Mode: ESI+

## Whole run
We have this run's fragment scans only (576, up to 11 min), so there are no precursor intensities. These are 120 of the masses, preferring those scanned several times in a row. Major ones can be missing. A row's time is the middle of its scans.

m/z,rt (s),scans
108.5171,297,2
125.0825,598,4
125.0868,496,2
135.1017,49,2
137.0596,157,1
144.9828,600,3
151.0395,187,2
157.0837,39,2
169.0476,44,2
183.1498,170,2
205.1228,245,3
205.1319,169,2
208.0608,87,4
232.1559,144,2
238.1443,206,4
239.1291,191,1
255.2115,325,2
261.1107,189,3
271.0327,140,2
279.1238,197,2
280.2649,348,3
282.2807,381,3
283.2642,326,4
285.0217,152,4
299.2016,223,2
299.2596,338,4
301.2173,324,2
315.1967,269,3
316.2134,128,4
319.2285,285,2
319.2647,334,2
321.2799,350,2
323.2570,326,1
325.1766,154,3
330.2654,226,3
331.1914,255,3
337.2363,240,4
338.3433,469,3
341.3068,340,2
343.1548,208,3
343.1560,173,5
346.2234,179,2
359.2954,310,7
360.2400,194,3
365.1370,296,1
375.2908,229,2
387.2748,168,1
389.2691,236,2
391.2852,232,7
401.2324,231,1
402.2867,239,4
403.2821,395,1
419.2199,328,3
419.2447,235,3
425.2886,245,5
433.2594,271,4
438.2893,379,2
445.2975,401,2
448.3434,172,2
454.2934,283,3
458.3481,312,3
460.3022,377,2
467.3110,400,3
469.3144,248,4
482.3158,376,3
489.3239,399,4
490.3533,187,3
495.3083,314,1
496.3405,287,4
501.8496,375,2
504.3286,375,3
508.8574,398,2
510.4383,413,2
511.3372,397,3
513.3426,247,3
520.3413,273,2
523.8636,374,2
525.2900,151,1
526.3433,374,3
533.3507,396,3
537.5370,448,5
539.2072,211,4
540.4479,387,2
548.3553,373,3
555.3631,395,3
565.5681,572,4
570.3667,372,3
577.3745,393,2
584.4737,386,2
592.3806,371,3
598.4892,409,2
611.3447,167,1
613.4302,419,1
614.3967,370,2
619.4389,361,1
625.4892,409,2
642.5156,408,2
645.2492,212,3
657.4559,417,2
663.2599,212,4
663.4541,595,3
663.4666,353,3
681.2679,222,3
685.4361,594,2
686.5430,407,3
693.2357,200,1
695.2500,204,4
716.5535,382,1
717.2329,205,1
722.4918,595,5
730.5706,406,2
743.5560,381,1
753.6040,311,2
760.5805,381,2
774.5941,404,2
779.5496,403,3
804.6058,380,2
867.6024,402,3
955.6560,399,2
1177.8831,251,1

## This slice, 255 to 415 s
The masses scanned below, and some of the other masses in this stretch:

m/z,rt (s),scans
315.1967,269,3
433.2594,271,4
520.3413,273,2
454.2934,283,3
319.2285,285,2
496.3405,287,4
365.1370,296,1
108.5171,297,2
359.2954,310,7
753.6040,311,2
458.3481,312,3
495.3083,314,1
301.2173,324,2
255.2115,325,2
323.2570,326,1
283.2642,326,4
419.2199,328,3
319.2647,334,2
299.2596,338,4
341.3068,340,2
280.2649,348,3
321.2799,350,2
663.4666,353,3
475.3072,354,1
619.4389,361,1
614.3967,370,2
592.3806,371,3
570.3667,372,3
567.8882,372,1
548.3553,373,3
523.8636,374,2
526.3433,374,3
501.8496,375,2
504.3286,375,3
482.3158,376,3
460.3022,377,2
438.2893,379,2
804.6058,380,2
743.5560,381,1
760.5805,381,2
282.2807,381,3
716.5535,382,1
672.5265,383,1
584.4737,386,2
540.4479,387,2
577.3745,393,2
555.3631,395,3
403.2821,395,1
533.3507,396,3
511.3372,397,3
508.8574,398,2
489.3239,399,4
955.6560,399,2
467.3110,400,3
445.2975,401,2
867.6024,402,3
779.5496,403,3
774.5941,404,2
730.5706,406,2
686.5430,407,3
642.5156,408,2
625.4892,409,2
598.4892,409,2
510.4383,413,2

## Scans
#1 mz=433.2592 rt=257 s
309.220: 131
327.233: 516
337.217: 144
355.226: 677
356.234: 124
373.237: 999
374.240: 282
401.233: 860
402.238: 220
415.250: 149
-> C25H37O6+; most likely C25H36O6 as [M+H]+. No structure assigned.
Annotated peaks: 309.220: C22H29O+; 327.233: C22H31O2+; 337.217: C23H29O2+; 355.226: C23H31O3+ loss of C2H6O3; 356.234: C23H32O3+•; 373.237: C23H33O4+ loss of C2H4O2; 401.233: C24H33O5+ loss of CH4O; 415.250: C25H35O5+ loss of H2O

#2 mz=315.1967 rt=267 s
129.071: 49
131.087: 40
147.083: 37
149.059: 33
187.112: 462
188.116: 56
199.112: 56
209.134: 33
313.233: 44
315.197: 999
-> Likely CC(C)c1ccc2c(c1)C(=O)CC1C(C)(C(=O)O)CCCC21C or a close isomer (C20H26O3, [M+H]+). Likely class: Prenol lipids.
Chance of each structure for C20H26O3 [M+H]+: CC(C)c1ccc2c(c1)C(=O)CC1C(C)(C(=O)O)CCCC21C (47%); something else (53%)
Annotated peaks: 149.059: C9H9O2+; 187.112: C13H15O+; 199.112: C14H15O+; 315.197: C20H27O3+ precursor

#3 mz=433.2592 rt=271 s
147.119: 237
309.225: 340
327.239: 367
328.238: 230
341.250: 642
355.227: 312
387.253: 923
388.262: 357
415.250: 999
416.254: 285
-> Ion formula C25H37O6+; adduct and structure open.
Chance of each structure for C25H36O6 [M+H]+: Erinacine E, CC(C)C1=C2C3CC=C4C(O)C5(O)COC6OC(C4C6(O)C5O)C3(C)CCC2(C)CC1 (15%); something else (85%)
Annotated peaks: 328.238: C22H32O2+•; 355.227: C23H31O3+ loss of C2H6O3; 387.253: C24H35O4+ loss of CH2O2; 388.262: C24H36O4+•; 415.250: C25H35O5+ loss of H2O

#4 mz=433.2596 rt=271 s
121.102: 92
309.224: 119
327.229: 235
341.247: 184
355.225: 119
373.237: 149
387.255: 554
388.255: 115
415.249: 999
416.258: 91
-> C25H37O6+; most likely C25H36O6 as [M+H]+. No structure assigned.
Annotated peaks: 121.102: C9H13+; 327.229: C22H31O2+; 341.247: C23H33O2+ loss of C2H4O4; 355.225: C23H31O3+ loss of C2H6O3; 373.237: C23H33O4+ loss of C2H4O2; 415.249: C25H35O5+ loss of H2O

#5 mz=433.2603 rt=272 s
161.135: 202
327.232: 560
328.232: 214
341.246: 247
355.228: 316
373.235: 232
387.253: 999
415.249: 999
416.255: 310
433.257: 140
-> C25H37O6+; most likely C25H36O6 as [M+H]+. No structure assigned. A better scan would help confirm this.
Annotated peaks: 327.232: C22H31O2+; 341.246: C23H33O2+ loss of C2H4O4; 355.228: C23H31O3+ loss of C2H6O3; 373.235: C23H33O4+ loss of C2H4O2; 387.253: C24H35O4+ loss of CH2O2; 415.249: C25H35O5+ loss of H2O; 433.257: C25H37O6+ precursor

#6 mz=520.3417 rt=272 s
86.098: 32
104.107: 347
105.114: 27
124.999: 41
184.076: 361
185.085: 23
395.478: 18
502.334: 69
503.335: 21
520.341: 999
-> Tentatively the lipid LPC 18:2 (C26H50NO7P, [M+H]+).
Annotated peaks: 104.107: C5H14NO+; 124.999: C2H6O4P+; 184.076: C12H10NO+; 520.341: C26H51NO7P+ precursor

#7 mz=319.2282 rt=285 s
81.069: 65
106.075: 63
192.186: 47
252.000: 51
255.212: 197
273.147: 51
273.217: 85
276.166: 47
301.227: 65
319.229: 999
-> Precursor loses CH2O2 + H2O to 255.212. Fragments with one fitting formula: 81.069 C6H9+.

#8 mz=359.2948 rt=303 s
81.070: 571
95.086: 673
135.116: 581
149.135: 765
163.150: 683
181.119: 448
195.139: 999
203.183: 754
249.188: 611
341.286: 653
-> Fragments with one fitting formula: 95.086 C7H11+, 81.070 C6H9+.

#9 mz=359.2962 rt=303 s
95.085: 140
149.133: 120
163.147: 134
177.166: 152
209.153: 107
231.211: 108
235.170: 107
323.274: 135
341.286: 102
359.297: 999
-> Precursor loses H2O to 341.286, 2 H2O to 323.274. Fragments with one fitting formula: 95.085 C7H11+.

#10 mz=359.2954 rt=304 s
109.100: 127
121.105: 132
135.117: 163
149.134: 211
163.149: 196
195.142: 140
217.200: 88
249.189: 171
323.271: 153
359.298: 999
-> Fragments with one fitting formula: 163.149 C12H19+, 135.117 C10H15+.

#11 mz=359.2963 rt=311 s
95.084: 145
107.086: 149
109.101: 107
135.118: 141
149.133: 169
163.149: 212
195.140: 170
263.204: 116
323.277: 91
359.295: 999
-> Tentatively Lithocholic acid, CC(CCC(=O)O)C1CCC2C3CCC4CC(O)CCC4(C)C3CCC12C (C24H40O3, [M+H-H2O]+). Likely class: Steroids and steroid derivatives.
Chance of each structure for C24H40O3 [M+H-H2O]+: Lithocholic acid, CC(CCC(=O)O)C1CCC2C3CCC4CC(O)CCC4(C)C3CCC12C (51%); CC(CCC(=O)O)C1CCC2C3CCC4(O)CCCCC4(C)C3CCC12C (4%); CC(CCC(=O)O)C1CCC2C3CCC4CCCC(O)C4(C)C3CCC12C (4%); something else (41%)
Annotated peaks: 95.084: C7H11+; 107.086: C8H11+; 109.101: C8H13+; 135.118: C10H15+; 149.133: C11H17+; 163.149: C12H19+; 359.295: C24H39O2+ precursor

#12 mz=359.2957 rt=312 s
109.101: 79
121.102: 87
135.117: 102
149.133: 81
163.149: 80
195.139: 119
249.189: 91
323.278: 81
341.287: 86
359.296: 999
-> Ion formula C24H39O2+; adduct and structure open. A better scan would help confirm this.

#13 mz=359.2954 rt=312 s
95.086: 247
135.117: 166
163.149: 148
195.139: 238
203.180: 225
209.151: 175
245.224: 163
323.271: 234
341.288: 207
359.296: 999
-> Ion formula C24H39O2+; adduct and structure open.

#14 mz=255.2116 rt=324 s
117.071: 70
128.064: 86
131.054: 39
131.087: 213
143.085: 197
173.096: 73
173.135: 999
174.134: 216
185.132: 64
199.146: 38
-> Tentative composition C19H27+. May be an in-source fragment. Some main peaks are unassigned, so the spectrum may be mixed.

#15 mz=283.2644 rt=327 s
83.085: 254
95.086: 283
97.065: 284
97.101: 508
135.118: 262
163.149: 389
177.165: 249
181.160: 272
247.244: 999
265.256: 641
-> Ion formula C18H35O2+; adduct and structure open. A better scan would help confirm this.

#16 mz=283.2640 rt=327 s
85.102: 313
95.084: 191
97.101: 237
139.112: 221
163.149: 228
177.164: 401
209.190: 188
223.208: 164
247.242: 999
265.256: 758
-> Ion formula C18H35O2+; adduct and structure open.

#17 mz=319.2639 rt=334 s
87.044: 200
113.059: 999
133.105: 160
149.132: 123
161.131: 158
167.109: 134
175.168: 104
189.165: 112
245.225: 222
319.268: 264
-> Ion formula C21H35O2+; adduct and structure open.
Chance of each structure: 3alpha-hydroxy-5alpha-pregnan-20-one, CC(=O)C1CCC2C3CCC4CC(O)CCC4(C)C3CCC12C as [M+H]+ (35%); Pregnanetriol, CC(O)C1(O)CCC2C3CCC4CC(O)CCC4(C)C3CCC21C as [M+H-H2O]+ (20%); 5alpha-pregnan-20beta-ol-3-one, CC(O)C1CCC2C3CCC4CC(=O)CCC4(C)C3CCC12C as [M+H]+ (5%); something else (40%)
Annotated peaks: 87.044: C4H7O2+; 113.059: C6H9O2+; 149.132: C11H17+; 161.131: C12H17+; 175.168: C10H23O2+; 189.165: C14H21+; 245.225: C18H29+ loss of C3H6O2

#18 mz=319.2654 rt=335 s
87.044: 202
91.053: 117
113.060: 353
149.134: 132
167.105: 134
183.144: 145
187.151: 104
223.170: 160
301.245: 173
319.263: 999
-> Ion formula C21H35O2+; adduct and structure open. A better scan would help confirm this.

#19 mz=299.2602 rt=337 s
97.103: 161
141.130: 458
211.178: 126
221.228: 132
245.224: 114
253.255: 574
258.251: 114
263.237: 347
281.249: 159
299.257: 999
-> Ion formula C18H35O3+; adduct and structure open. A better scan would help confirm this.

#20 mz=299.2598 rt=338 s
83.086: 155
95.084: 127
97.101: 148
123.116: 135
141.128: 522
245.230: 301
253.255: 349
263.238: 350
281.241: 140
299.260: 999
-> Ion formula C18H35O3+; adduct and structure open. A better scan would help confirm this.

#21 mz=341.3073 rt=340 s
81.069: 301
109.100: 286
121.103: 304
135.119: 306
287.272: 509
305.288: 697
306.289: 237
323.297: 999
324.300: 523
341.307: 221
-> Ion formula C21H41O3+; adduct and structure open. A better scan would help confirm this.

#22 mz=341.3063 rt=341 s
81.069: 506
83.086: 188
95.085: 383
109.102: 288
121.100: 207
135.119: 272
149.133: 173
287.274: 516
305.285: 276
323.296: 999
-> Ion formula C21H41O3+; adduct and structure open.
Annotated peaks: 81.069: C6H9+; 83.086: C6H11+; 95.085: C7H11+; 109.102: C8H13+; 121.100: C9H13+; 149.133: C11H17+; 287.274: C21H35+ loss of 3 H2O; 305.285: C21H37O+ loss of 2 H2O; 323.296: C21H39O2+ loss of H2O

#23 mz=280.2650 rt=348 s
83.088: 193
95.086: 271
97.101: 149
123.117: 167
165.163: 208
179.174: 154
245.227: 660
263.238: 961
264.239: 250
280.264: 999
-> Tentative composition C18H34NO+.
Annotated peaks: 95.086: C7H11+; 97.101: C7H13+; 123.117: C9H15+; 165.163: C12H21+; 245.227: C18H29+ loss of H2O + NH3; 263.238: C18H31O+ loss of NH3; 280.264: C18H34NO+ precursor

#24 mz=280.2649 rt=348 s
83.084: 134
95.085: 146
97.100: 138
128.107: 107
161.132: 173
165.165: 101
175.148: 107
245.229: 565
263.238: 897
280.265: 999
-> C18H34NO+; most likely C18H33NO as [M+H]+. No structure assigned.
Annotated peaks: 95.085: C7H11+; 97.100: C7H13+; 128.107: C7H14NO+; 263.238: C18H31O+ loss of NH3; 280.265: C18H34NO+ precursor

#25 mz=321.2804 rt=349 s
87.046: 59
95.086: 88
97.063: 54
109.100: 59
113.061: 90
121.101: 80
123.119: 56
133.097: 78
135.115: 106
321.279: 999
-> Tentative composition C21H37O2+.

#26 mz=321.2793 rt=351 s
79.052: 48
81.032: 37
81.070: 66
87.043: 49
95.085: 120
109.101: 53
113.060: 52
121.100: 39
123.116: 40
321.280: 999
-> Ion formula C21H37O2+; adduct and structure open.
Annotated peaks: 81.070: C6H9+; 87.043: C4H7O2+; 95.085: C7H11+; 109.101: C8H13+; 113.060: C6H9O2+; 121.100: C9H13+; 123.116: C9H15+; 321.280: C21H37O2+ precursor

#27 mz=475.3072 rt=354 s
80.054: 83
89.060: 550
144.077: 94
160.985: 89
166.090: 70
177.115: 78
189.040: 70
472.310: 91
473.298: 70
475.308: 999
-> Fragments with one fitting formula: 89.060 C4H9O2+. Often a marker: 89.060 (polyethylene glycol unit); isomers are possible.

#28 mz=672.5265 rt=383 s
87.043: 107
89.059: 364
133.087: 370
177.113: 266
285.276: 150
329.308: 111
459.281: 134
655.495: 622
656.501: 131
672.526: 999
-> C34H74NO11+; most likely C34H70O11 as [M+NH4]+. No structure assigned. Likely class: Organooxygen compounds.
Chance of each structure for C34H70O11 [M+NH4]+: CCCCCCCCCCCCCCOCCOCCOCCOCCOCCOCCOCCOCCOCCOCCO (49%); something else (51%)
Annotated peaks: 87.043: C4H7O2+; 89.059: C4H9O2+; 177.113: C8H17O4+; 329.308: C23H39N+•; 459.281: C20H43O11+; 655.495: C34H71O11+ loss of NH3; 672.526: C34H74NO11+ precursor

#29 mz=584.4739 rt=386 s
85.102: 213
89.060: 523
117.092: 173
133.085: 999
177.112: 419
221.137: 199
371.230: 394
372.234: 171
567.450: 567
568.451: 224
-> C30H66NO9+; most likely C30H62O9 as [M+NH4]+. No structure assigned.
Chance of each structure for C30H62O9 [M+NH4]+: CCCCCCCCCCCCCCOCCOCCOCCOCCOCCOCCOCCOCCO (51%); something else (49%)
Annotated peaks: 85.102: C6H13+; 89.060: C4H9O2+; 117.092: C6H13O2+; 133.085: C6H13O3+; 177.112: C8H17O4+; 221.137: C10H21O5+; 567.450: C30H63O9+ loss of NH3

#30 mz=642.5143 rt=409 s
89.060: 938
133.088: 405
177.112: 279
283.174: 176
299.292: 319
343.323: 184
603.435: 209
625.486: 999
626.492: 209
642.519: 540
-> Ion formula C33H72NO10+; adduct and structure open. Likely class: Organooxygen compounds.
Annotated peaks: 89.060: C4H9O2+; 177.112: C8H17O4+; 283.174: C12H27O7+; 343.323: C24H41N+•; 625.486: C33H69O10+ loss of NH3; 642.519: C33H72NO10+ precursor

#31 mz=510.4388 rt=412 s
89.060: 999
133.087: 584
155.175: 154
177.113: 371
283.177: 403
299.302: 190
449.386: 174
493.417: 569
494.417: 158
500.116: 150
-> Tentative composition C27H60NO7+. A better scan would help confirm this.

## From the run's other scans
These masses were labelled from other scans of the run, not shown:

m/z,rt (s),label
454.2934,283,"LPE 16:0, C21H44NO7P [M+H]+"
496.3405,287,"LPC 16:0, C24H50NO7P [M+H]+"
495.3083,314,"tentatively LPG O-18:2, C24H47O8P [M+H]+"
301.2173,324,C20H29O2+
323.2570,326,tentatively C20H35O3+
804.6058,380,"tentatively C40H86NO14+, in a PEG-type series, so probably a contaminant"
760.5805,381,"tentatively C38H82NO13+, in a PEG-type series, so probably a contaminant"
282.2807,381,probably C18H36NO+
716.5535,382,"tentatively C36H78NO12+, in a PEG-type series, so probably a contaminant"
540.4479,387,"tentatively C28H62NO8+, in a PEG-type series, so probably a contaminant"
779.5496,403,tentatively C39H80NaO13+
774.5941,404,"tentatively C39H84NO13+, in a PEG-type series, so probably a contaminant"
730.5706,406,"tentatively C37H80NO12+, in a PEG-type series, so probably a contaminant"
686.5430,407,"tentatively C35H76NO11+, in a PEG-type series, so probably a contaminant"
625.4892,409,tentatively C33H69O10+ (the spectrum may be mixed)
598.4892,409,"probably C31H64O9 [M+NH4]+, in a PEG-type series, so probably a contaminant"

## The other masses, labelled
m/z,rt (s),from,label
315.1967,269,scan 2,"likely CC(C)c1ccc2c(c1)C(=O)CC1C(C)(C(=O)O)CCCC21C or an isomer, C20H26O3 [M+H]+"
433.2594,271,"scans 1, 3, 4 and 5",probably C25H36O6 [M+H]+
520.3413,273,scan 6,"tentatively LPC 18:2, C26H50NO7P [M+H]+"
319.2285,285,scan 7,unlabelled
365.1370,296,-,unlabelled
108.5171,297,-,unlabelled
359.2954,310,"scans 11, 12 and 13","tentatively Lithocholic acid, C24H40O3 [M+H-H2O]+"
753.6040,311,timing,probably [2M+H]+ of the molecule that gives 359.2954 (tentatively Lithocholic acid)
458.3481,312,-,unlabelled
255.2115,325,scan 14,tentatively C19H27+ (the spectrum may be mixed)
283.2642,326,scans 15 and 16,probably C18H35O2+
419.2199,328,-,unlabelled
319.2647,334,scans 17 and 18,C21H35O2+
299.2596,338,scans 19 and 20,probably C18H35O3+
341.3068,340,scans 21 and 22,probably C21H41O3+
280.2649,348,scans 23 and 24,probably C18H33NO [M+H]+
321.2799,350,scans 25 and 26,tentatively C21H37O2+
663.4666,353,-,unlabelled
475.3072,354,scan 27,unlabelled
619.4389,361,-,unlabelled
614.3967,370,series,"likely an ethoxylated polymer, in a series with steps of C2H4O"
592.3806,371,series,"likely an ethoxylated polymer, in a series with steps of C2H4O"
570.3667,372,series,"likely an ethoxylated polymer, in a series with steps of C2H4O"
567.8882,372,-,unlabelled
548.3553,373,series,"likely an ethoxylated polymer, in a series with steps of C2H4O"
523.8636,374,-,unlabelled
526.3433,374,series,"likely an ethoxylated polymer, in a series with steps of C2H4O"
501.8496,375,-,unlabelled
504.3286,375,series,"likely an ethoxylated polymer, in a series with steps of C2H4O"
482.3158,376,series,"likely an ethoxylated polymer, in a series with steps of C2H4O"
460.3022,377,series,"likely an ethoxylated polymer, in a series with steps of C2H4O"
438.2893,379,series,"likely an ethoxylated polymer, in a series with steps of C2H4O"
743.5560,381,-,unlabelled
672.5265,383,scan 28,"probably C34H70O11 [M+NH4]+, in a PEG-type series, so probably a contaminant"
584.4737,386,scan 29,"probably C30H62O9 [M+NH4]+, in a PEG-type series, so probably a contaminant"
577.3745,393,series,"likely an ethoxylated polymer, in a series with steps of C2H4O"
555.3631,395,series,"likely an ethoxylated polymer, in a series with steps of C2H4O"
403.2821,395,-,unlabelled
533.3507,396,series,"likely an ethoxylated polymer, in a series with steps of C2H4O"
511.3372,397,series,"likely an ethoxylated polymer, in a series with steps of C2H4O"
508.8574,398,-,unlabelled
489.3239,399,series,"likely an ethoxylated polymer, in a series with steps of C2H4O"
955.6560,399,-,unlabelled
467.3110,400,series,"likely an ethoxylated polymer, in a series with steps of C2H4O"
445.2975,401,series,"likely an ethoxylated polymer, in a series with steps of C2H4O"
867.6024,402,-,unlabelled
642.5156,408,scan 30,"C33H72NO10+, in a PEG-type series, so probably a contaminant"
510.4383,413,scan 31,"tentatively C27H60NO7+, in a PEG-type series, so probably a contaminant"

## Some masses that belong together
- At 310 s, 2 masses probably come from one molecule, tentatively Lithocholic acid (C24H40O3): 359.2954 [M+H-H2O]+ and 753.6040 [2M+H]+.